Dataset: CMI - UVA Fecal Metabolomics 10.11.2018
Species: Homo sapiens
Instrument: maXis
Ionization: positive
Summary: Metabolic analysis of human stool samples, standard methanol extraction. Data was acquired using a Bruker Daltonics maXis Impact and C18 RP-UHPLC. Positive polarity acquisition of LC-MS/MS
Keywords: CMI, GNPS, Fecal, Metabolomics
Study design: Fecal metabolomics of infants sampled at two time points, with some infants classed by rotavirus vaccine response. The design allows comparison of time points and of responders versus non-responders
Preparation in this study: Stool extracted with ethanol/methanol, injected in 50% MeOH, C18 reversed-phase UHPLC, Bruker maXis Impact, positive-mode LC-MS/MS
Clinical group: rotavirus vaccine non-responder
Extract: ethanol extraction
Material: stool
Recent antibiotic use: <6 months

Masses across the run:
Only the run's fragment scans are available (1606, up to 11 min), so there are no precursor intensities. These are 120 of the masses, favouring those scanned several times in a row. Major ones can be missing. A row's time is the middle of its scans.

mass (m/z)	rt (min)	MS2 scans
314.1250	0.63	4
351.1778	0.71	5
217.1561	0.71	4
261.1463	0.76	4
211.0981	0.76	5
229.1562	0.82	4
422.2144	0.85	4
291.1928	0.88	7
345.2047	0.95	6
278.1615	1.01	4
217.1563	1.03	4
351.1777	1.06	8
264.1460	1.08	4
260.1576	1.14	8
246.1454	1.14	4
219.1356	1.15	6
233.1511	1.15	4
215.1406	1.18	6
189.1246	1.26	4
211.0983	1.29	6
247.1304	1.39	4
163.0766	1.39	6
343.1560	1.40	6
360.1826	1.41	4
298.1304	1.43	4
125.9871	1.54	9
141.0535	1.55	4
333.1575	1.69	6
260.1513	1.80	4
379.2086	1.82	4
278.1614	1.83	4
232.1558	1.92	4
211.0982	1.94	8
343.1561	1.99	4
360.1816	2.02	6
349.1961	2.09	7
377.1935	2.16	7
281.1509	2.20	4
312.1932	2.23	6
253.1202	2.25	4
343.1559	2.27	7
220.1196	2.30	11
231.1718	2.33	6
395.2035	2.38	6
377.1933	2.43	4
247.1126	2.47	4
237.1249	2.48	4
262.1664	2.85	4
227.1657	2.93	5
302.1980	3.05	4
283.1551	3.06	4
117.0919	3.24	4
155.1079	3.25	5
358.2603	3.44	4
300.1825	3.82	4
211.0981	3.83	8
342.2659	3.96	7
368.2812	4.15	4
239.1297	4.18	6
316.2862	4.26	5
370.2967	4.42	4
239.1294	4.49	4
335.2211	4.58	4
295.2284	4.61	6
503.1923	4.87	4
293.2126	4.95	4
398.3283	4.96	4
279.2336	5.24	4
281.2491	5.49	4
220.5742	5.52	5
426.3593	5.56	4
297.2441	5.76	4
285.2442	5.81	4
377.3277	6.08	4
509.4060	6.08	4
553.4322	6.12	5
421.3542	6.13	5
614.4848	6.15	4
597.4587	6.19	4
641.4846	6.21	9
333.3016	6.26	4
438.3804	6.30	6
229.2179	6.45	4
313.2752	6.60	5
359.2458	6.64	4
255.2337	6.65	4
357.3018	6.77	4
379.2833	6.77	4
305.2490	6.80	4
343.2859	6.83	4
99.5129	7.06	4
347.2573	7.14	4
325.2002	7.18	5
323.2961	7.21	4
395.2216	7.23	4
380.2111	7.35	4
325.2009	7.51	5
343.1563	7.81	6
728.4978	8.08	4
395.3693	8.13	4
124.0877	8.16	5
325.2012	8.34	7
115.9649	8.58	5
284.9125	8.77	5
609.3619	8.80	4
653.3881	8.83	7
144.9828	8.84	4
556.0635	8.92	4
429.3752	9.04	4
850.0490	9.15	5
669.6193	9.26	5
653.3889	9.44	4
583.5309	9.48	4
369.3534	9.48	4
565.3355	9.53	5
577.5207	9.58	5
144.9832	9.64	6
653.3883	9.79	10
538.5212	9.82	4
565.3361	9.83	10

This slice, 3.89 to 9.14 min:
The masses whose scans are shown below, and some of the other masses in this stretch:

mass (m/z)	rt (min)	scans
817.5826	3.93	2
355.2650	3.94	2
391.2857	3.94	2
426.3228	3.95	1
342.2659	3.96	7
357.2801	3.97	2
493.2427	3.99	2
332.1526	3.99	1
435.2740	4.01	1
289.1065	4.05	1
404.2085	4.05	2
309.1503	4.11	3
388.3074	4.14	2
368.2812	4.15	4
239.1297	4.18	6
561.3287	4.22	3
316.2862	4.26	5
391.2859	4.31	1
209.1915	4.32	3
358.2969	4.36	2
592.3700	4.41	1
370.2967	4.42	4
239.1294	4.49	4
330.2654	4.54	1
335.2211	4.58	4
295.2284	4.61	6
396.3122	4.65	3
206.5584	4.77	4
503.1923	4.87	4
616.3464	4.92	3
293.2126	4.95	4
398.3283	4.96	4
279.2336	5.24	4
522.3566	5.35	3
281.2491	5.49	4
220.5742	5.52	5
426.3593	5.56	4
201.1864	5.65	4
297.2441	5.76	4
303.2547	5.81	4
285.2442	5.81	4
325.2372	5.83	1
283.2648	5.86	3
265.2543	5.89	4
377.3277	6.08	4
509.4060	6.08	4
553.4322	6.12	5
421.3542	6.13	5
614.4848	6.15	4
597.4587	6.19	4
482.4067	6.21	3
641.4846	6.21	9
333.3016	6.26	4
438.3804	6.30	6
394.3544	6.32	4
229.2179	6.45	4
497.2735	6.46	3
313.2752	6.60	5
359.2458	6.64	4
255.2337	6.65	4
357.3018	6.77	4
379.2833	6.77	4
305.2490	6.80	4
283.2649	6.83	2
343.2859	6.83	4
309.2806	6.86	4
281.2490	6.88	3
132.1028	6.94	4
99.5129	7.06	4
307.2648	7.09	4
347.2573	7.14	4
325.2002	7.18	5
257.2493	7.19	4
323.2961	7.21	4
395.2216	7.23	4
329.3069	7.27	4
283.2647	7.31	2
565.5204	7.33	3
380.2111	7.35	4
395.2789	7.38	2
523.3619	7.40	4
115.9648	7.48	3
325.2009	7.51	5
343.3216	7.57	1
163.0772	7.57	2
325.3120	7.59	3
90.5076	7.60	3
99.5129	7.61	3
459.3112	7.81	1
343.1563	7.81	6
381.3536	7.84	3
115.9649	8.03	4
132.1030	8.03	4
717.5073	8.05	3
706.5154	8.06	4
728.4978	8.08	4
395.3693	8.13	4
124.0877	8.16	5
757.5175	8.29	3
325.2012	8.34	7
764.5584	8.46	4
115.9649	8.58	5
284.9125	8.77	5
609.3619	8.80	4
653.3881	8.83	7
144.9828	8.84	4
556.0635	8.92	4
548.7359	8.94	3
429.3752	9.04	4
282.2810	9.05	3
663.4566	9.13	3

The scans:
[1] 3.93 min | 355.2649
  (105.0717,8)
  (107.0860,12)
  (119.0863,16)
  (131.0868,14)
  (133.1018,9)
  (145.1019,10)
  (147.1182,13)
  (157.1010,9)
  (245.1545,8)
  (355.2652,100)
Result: Assigned ions: 131.0868 C10H11+, 119.0863 C9H11+. Composition C24H35O2+; not identified further.

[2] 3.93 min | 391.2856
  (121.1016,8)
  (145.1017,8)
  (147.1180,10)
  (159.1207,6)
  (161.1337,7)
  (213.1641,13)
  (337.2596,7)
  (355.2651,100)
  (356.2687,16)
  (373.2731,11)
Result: Peaks explained: 355.2651 C24H35O2+, 213.1641 C16H21+, 147.1180 C11H15+, 121.1016 C9H13+. Composition C24H39O4+; not identified further. Class: Steroids and steroid derivatives.

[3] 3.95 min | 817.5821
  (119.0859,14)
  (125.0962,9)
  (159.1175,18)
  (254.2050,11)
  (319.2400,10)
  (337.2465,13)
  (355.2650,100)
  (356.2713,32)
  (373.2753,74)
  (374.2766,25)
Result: Composition C48H81O10+; not identified further. This scan alone may not settle the call.

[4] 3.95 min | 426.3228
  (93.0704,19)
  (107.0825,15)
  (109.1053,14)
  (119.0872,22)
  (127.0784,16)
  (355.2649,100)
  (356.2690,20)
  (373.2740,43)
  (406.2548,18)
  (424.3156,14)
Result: Assigned product ions: 373.2740 C24H37O3+, 355.2649 C24H35O2+, 119.0872 C9H11+, 93.0704 C7H9+. [M+NH4]+ of C24H40O5; a weak lead is cholic acid, CC(CCC(=O)O)C1CCC2C3C(O)CC4CC(O)CCC4(C)C3CC(O)C12C or something close to it.
Chance of each structure for C24H40O5 [M+NH4]+:
cholic acid, CC(CCC(=O)O)C1CCC2C3C(O)CC4CC(O)CCC4(C)C3CC(O)C12C 0.15
1,3,12-Trihydroxycholan-24-oic acid, CC(CCC(=O)O)C1CCC2C3CCC4CC(O)CC(O)C4(C)C3CC(O)C12C 0.08
1beta,3alpha,7alpha-Trihydroxy-5beta-cholan-24-oic Acid, CC(CCC(=O)O)C1CCC2C3C(O)CC4CC(O)CC(O)C4(C)C3CCC12C 0.06
avicholic acid, CC(CCC(=O)O)C1C(O)CC2C3C(O)CC4CC(O)CCC4(C)C3CCC21C 0.04
CC(CCC(=O)O)C1CC(O)C2C3CCC4CC(O)CCC4(C)C3C(O)CC12C 0.03
something else 0.64

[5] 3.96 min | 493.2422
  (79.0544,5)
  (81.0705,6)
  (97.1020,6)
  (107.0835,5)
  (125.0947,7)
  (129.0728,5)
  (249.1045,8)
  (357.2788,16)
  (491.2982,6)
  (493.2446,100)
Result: Ion formula probably C24H38NaO9+. Another ion of the same compound would help confirm this.

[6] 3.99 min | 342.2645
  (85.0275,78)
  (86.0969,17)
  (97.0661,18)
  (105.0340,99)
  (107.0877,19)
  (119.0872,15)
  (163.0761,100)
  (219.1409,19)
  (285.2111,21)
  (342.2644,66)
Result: Ion formula probably C19H36NO4+. This scan alone may not settle the call.

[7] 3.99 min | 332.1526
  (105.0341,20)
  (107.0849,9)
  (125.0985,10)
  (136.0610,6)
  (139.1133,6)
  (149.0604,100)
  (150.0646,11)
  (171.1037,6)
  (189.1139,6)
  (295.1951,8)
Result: Composition C18H22NO5+; not identified further. This scan alone may not settle the call.

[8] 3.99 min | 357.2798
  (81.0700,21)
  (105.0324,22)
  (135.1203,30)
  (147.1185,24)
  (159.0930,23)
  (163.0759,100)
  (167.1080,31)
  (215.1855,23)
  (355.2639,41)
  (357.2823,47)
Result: Assigned product ions: 167.1080 C10H15O2+, 163.0759 C10H11O2+, 147.1185 C11H15+, 81.0700 C6H9+. Ion formula probably C24H37O2+. Much of the strong signal is not assigned to this ion.

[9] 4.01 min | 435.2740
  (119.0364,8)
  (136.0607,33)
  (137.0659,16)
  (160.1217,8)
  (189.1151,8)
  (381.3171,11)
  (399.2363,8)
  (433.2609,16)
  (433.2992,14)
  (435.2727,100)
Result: Not annotated.

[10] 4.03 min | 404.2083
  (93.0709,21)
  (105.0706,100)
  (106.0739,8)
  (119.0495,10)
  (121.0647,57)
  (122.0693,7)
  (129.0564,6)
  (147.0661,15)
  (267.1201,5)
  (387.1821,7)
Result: Fragment formulas: 121.0647 C8H9O+, 105.0706 C8H9+. Ion C22H30NO6+, likely [M+NH4]+ of C22H26O6; structure open.
Chance of each structure for C22H26O6 [M+NH4]+:
Cc1ccc(C2OC3COC(c4ccc(C)cc4)OC3C(C(O)CO)O2)cc1 0.47
Cc1ccc(C2OCC(C(O)C(O)C3COC(c4ccc(C)cc4)O3)O2)cc1 0.09
Cc1ccccc1C1OC2COC(c3ccccc3C)OC2C(C(O)CO)O1 0.04
Cc1ccc(C2OCC(C3OC(c4ccc(C)cc4)OC3C(O)CO)O2)cc1 0.03
something else 0.37

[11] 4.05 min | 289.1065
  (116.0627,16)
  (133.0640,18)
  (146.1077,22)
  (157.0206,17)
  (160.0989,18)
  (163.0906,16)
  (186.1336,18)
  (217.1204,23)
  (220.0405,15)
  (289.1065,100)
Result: Ion formula probably C14H18NaO5+. Another ion of the same compound would help confirm this. Much of the strong signal is not assigned to this ion.

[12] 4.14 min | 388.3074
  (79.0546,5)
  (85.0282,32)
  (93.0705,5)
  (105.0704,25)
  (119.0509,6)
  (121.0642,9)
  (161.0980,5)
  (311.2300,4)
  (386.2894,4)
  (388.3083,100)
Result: Peaks explained: 119.0509 C8H7O+, 105.0704 C8H9+, 85.0282 C4H5O2+, 79.0546 C6H7+. acylcarnitine; CAR 14:0;O; C21H41NO5; [M+H]+.

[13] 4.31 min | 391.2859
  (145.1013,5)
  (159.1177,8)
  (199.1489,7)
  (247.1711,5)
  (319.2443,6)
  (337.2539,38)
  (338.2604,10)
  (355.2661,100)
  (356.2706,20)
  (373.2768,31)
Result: Fragment formulas: 373.2768 C24H37O3+, 355.2661 C24H35O2+, 337.2539 C24H33O+. Composition C24H39O4+; not identified further. Class: Steroids and steroid derivatives.

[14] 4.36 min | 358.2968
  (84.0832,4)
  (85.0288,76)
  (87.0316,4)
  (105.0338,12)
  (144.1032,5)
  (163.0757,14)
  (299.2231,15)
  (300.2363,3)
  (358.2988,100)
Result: Peaks explained: 299.2231 C17H31O4+, 163.0757 C10H11O2+, 144.1032 C7H14NO2+, 105.0338 C7H5O+, 85.0288 C4H5O2+. Lipid: CAR 13:0 (C20H39NO4, [M+H]+).

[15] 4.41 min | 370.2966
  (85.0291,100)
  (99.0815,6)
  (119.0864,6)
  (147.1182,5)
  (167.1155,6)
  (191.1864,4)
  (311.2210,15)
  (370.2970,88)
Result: Peaks explained: 119.0864 C9H11+, 99.0815 C6H11O+, 85.0291 C4H5O2+. Composition C21H40NO4+; not identified further.

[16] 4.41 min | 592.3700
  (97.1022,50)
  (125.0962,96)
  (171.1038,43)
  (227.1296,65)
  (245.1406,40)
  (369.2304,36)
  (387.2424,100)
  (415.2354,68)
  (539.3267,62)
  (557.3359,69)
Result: Fragment formulas: 387.2424 C20H35O7+, 125.0962 C8H13O+. Composition C29H54NO11+; not identified further.

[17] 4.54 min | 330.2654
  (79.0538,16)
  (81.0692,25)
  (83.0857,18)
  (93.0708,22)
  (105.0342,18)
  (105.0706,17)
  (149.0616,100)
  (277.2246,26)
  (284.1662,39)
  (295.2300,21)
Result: Assigned product ions: 295.2300 C18H31O3+, 149.0616 C9H9O2+, 105.0706 C8H9+, 105.0342 C7H5O+, 93.0708 C7H9+, 83.0857 C6H11+. Composition C18H36NO4+; not identified further.

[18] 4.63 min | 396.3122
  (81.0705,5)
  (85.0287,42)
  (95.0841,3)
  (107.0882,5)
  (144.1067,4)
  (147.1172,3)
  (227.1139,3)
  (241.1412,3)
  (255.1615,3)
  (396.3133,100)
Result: Fragments: 255.1615 C14H23O4+, 147.1172 C11H15+, 85.0287 C4H5O2+, 81.0705 C6H9+. Composition C23H42NO4+; not identified further. Class: Fatty Acyls.

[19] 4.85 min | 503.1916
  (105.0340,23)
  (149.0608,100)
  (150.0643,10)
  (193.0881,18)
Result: Fragment formulas: 193.0881 C11H13O3+, 149.0608 C9H9O2+, 105.0340 C7H5O+. Ion C26H31O10+, likely [M+H]+ of C26H30O10; structure open. Class: Benzene and substituted derivatives.
Chance of each structure for C26H30O10 [M+H]+:
O=C(CCC(=O)OCCOCCOC(=O)c1ccccc1)OCCOCCOC(=O)c1ccccc1 (in silico) 0.22
something else 0.78

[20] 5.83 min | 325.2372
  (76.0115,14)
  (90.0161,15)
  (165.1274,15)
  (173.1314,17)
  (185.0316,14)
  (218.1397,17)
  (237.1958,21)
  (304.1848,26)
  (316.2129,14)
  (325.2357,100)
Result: Composition C17H34NaO4+; not identified further. Another ion of the same compound would help confirm this. Much of the strong signal is not assigned to this ion.

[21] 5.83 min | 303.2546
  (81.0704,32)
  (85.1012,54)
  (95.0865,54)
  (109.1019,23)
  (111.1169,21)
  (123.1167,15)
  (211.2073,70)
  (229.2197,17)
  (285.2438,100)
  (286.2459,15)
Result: The precursor loses H2O (water) to 285.2438. MG 14:0, C17H34O4, [M+H]+ (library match). The spectrum gives chain length, not branching or attachment site.

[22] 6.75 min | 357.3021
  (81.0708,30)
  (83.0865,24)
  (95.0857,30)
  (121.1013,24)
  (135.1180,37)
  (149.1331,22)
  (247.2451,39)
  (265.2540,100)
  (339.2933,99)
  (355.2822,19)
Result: MG 18:1, C21H40O4, [M+H]+ (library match).

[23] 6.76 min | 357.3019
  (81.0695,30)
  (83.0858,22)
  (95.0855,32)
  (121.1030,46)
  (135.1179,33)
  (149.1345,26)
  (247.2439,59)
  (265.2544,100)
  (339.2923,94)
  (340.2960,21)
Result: Losses: H2O (water) to 339.2923. [M+H]+ of MG 18:1, C21H40O4; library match, given at the level the spectrum supports.

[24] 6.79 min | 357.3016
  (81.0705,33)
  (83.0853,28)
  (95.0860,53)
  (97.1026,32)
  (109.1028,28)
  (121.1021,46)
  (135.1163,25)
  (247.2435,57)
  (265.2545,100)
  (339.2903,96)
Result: Fragments: 339.2903 C21H39O3+, 265.2545 C18H33O+, 247.2435 C18H31+, 121.1021 C9H13+, 95.0860 C7H11+, 81.0705 C6H9+. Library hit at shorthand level: MG 18:1 | C21H40O4 | [M+H]+. Double-bond position and branching are not determined.

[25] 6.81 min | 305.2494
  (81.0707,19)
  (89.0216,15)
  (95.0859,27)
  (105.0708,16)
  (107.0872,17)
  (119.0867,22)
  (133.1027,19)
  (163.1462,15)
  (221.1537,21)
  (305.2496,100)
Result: Assigned product ions: 221.1537 C14H21O2+, 119.0867 C9H11+, 95.0859 C7H11+, 81.0707 C6H9+. Composition C20H33O2+; not identified further.

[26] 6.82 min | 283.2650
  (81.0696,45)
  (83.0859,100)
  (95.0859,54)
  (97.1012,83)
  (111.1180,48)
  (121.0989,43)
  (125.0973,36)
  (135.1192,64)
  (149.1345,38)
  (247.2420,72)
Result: Assigned ions: 97.1012 C7H13+, 83.0859 C6H11+. Composition C18H35O2+; not identified further.

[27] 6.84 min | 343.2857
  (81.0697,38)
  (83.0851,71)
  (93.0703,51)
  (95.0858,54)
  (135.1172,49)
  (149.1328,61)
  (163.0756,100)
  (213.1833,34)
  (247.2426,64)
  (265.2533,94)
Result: Fragments: 265.2533 C18H33O+, 247.2426 C18H31+, 83.0851 C6H11+. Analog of FA 18:1 ethyl ester; mass difference +31.9898, +O2. Ion C20H39O4+, neutral C20H38O4. The formula is firmer than the structure.

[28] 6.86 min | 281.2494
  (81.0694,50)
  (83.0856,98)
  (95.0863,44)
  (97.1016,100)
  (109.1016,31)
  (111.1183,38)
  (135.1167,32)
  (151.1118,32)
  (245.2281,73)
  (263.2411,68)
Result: Peaks explained: 245.2281 C18H29+, 97.1016 C7H13+, 83.0856 C6H11+, 81.0694 C6H9+. Ion C18H33O2+, likely [M+H]+ of C18H32O2; structure open.

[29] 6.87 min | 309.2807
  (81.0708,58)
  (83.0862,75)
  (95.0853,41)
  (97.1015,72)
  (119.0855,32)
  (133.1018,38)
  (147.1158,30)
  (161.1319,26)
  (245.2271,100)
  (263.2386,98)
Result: Assigned product ions: 263.2386 C18H31O+, 245.2271 C18H29+, 83.0862 C6H11+. Ion C20H37O2+, likely [M+H]+ of C20H36O2; structure open.

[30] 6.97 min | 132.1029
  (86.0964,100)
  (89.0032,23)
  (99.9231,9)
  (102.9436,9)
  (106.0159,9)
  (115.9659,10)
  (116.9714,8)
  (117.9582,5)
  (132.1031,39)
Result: Ion C6H14NO2+, likely [M+H]+ of C6H13NO2; structure open. Class: Carboxylic acids and derivatives.
Chance of each structure for C6H13NO2 [M+H]+:
Leucine, CC(C)CC(N)C(=O)O 0.50
Isoleucine, CCC(C)C(N)C(=O)O 0.07
something else 0.43

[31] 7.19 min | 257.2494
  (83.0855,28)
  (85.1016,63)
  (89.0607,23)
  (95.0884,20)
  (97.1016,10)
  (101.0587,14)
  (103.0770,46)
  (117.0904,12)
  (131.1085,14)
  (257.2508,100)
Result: Composition C16H33O2+; not identified further.
Chance of each structure for C16H32O2 [M+H]+:
Methyl pentadecanoate, CCCCCCCCCCCCCCC(=O)OC 0.10
something else 0.90

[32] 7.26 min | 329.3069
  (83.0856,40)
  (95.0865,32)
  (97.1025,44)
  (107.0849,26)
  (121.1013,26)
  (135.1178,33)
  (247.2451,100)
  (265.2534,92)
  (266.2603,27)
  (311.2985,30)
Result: Fragment formulas: 265.2534 C18H33O+, 247.2451 C18H31+, 135.1178 C10H15+, 97.1025 C7H13+, 95.0865 C7H11+, 83.0856 C6H11+. Ion C20H41O3+, likely [M+H]+ of C20H40O3; structure open.
Chance of each structure for C20H40O3 [M+H]+:
ethyl 12-hydroxyoctadecanoate, CCCCCCC(O)CCCCCCCCCCC(=O)OCC 0.06
ethyl 10-hydroxyoctadecanoate, CCCCCCCCC(O)CCCCCCCCC(=O)OCC 0.06
ethyl 9-hydroxyoctadecanoate, CCCCCCCCCC(O)CCCCCCCC(=O)OCC 0.04
ethyl 7-hydroxyoctadecanoate, CCCCCCCCCCCC(O)CCCCCC(=O)OCC 0.03
something else 0.81

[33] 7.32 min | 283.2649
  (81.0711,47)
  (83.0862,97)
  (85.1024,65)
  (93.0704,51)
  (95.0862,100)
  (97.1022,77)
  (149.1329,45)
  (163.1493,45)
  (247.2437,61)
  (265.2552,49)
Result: Peaks explained: 97.1022 C7H13+, 95.0862 C7H11+, 83.0862 C6H11+. Composition C18H35O2+; not identified further.

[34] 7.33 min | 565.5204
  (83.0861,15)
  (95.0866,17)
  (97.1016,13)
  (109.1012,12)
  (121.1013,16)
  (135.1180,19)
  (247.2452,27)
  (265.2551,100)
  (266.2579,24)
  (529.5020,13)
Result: Fragments: 265.2551 C18H33O+, 135.1180 C10H15+, 95.0866 C7H11+. Composition C36H69O4+; not identified further.

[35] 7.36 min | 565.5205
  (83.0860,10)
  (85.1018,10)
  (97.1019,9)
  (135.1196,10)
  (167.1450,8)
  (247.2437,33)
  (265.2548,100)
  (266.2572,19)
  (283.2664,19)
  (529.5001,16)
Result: Fragments: 529.5001 C36H65O2+, 283.2664 C18H35O2+, 265.2548 C18H33O+, 247.2437 C18H31+. Composition C36H69O4+; not identified further. Class: Fatty Acyls.

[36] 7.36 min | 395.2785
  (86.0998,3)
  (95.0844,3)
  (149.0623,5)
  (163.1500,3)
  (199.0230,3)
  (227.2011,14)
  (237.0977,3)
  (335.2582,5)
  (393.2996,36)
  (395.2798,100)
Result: Mass differences fit C2H4O2 to 335.2582. Fragments with one fitting formula: 163.1500 C12H19+.

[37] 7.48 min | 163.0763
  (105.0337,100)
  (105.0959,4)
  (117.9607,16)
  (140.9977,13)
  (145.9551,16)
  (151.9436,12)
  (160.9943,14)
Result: Ion C10H11O2+, likely [M+H]+ of C10H10O2; structure open.
Chance of each structure for C10H10O2 [M+H]+:
Benzoylacetone, CC(=O)CC(=O)c1ccccc1 0.44
Allyl benzoate, C=CCOC(=O)c1ccccc1 0.12
[6-(2-methoxyethenyl)cyclohexa-2,4-dien-1-ylidene]methanone, COC=CC1C=CC=CC1=C=O 0.07
something else 0.37

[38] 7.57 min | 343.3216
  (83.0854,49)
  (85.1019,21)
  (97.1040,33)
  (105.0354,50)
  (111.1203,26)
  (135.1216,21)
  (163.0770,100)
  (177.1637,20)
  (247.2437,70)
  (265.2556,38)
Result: Assigned product ions: 265.2556 C18H33O+, 247.2437 C18H31+, 85.1019 C6H13+, 83.0854 C6H11+. Composition C21H43O3+; not identified further.

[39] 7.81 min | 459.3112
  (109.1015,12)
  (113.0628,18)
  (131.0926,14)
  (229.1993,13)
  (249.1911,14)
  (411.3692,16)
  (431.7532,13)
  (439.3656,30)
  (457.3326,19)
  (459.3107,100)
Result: Fragments with one fitting formula: 109.1015 C8H13+.

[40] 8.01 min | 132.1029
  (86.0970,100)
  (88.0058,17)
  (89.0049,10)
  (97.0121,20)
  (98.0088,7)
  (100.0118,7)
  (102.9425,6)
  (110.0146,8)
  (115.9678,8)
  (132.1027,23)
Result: Ion C6H14NO2+, likely [M+H]+ of C6H13NO2; structure open.
Chance of each structure for C6H13NO2 [M+H]+:
Leucine, CC(C)CC(N)C(=O)O 0.13
Isoleucine, CCC(C)C(N)C(=O)O 0.06
Norleucine, CCCCC(N)C(=O)O 0.04
something else 0.77

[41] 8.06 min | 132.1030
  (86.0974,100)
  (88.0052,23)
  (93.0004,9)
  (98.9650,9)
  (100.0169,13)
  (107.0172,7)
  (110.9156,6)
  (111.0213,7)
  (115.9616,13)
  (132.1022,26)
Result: Ion C6H14NO2+, likely [M+H]+ of C6H13NO2; structure open.
Chance of each structure for C6H13NO2 [M+H]+:
Leucine, CC(C)CC(N)C(=O)O 0.17
Isoleucine, CCC(C)C(N)C(=O)O 0.05
something else 0.78

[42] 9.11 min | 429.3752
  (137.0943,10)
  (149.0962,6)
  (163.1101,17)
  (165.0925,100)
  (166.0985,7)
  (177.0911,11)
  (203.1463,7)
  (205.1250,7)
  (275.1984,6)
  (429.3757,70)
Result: Fragments: 177.0911 C11H13O2+, 165.0925 C10H13O2+. Composition C29H49O2+; not identified further.

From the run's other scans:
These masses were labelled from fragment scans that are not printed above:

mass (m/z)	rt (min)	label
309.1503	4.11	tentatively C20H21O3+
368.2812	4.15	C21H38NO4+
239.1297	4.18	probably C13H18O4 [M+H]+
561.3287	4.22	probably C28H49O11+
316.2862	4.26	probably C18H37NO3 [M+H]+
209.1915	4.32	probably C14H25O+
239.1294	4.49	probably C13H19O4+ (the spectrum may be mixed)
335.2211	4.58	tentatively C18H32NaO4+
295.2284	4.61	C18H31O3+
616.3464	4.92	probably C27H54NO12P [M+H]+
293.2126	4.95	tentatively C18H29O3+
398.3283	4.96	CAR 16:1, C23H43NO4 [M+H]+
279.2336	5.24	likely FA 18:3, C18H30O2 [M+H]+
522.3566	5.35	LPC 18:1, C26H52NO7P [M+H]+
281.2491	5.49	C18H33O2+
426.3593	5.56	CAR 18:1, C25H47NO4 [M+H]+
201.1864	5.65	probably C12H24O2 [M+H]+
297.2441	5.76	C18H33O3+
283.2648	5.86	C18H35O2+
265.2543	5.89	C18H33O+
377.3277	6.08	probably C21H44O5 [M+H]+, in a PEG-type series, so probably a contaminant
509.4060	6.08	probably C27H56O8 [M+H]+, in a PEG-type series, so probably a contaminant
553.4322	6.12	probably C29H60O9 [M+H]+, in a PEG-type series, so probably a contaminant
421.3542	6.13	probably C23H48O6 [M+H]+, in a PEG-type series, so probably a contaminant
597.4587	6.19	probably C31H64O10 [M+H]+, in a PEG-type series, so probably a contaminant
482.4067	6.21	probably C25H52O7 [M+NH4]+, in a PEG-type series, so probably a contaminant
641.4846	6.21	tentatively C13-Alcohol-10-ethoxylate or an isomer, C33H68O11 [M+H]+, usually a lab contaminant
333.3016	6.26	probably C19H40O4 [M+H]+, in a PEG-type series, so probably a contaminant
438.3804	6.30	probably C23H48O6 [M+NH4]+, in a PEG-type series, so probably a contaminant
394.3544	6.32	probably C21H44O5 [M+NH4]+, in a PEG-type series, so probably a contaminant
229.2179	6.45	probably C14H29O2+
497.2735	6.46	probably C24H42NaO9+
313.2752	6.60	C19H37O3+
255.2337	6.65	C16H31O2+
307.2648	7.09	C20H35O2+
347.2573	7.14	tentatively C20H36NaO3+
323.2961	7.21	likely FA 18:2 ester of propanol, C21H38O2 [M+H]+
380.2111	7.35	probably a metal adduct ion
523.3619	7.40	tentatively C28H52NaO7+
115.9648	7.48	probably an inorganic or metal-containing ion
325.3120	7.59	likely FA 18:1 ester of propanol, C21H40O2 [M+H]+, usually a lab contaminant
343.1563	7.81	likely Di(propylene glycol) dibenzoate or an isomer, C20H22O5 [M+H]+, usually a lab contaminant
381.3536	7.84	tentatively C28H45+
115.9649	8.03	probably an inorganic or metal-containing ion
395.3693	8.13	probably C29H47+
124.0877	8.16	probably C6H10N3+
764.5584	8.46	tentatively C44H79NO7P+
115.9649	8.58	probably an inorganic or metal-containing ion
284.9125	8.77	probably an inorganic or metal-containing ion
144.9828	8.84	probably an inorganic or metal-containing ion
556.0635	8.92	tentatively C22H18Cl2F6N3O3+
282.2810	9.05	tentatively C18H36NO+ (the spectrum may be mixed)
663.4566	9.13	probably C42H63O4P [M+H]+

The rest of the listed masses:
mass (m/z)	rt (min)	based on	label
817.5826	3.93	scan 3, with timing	probably [2M+H]+ of the molecule that gives 426.3228 (tentatively cholic acid or an isomer)
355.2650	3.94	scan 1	C24H35O2+
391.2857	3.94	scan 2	C24H39O4+
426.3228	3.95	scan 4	tentatively cholic acid or an isomer, C24H40O5 [M+NH4]+
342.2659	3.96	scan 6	tentatively C19H36NO4+
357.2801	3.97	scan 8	tentatively C24H37O2+ (the spectrum may be mixed)
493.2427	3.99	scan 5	tentatively C24H38NaO9+
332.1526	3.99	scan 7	probably C18H22NO5+
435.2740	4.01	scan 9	not assigned
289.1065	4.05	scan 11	tentatively C14H18NaO5+ (the spectrum may be mixed)
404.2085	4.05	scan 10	probably C22H26O6 [M+NH4]+
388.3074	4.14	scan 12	CAR 14:0;O, C21H41NO5 [M+H]+
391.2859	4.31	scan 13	C24H39O4+
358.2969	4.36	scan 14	CAR 13:0, C20H39NO4 [M+H]+
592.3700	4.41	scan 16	C29H54NO11+
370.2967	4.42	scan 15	C21H40NO4+
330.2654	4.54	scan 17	C18H36NO4+
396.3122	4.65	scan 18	C23H42NO4+
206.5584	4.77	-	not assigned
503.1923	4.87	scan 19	probably C26H30O10 [M+H]+
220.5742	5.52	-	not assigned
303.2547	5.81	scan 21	putatively MG 14:0, C17H34O4 [M+H]+
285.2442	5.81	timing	probably [M+H-H2O]+ of the molecule that gives 303.2547 (putatively MG 14:0)
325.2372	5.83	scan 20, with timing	probably [M+Na]+ of the molecule that gives 303.2547 (putatively MG 14:0)
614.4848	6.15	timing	probably [M+NH4]+ of the molecule that gives 597.4587 (C31H64O10), in a PEG-type series, so probably a contaminant
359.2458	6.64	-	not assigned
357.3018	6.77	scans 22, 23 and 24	putatively MG 18:1, C21H40O4 [M+H]+
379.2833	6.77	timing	probably [M+Na]+ of the molecule that gives 357.3018 (putatively MG 18:1)
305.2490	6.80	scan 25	C20H33O2+
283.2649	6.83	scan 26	C18H35O2+
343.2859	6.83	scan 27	C20H39O4+
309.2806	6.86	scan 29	probably C20H36O2 [M+H]+
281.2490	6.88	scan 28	probably C18H32O2 [M+H]+
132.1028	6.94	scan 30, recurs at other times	probably C6H13NO2 [M+H]+ (perhaps background, or a peak's tail)
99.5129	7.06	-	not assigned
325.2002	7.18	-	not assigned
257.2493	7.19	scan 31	C16H33O2+
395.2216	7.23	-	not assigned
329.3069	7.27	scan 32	probably C20H40O3 [M+H]+
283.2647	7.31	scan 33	C18H35O2+
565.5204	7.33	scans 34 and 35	C36H69O4+
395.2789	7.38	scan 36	not assigned
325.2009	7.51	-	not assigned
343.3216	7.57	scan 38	probably C21H43O3+
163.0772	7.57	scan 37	probably C10H10O2 [M+H]+
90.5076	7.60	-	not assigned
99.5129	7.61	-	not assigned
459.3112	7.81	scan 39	not assigned
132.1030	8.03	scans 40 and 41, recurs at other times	probably C6H13NO2 [M+H]+ (perhaps background, or a peak's tail)
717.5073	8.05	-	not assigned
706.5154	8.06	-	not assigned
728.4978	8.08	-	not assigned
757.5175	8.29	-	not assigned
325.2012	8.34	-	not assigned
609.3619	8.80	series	likely a PEG-type polymer or detergent, in a series with steps of C2H4O
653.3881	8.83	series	likely a PEG-type polymer or detergent, in a series with steps of C2H4O
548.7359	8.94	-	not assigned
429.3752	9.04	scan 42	C29H49O2+

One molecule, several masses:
- At 3.95 min, 2 masses probably come from one molecule, tentatively cholic acid or an isomer (C24H40O5): 426.3228 [M+NH4]+ and 817.5826 [2M+H]+.
- At 5.81 min, 3 masses probably come from one molecule, putatively MG 14:0 (C17H34O4): 303.2547 [M+H]+, 325.2372 [M+Na]+ and 285.2442 [M+H-H2O]+.
- At 6.19 min, 2 masses probably come from one molecule, C31H64O10, in a PEG-type series, so probably a contaminant: 597.4587 [M+H]+ and 614.4848 [M+NH4]+.
- At 6.77 min, 2 masses probably come from one molecule, putatively MG 18:1 (C21H40O4): 357.3018 [M+H]+ and 379.2833 [M+Na]+.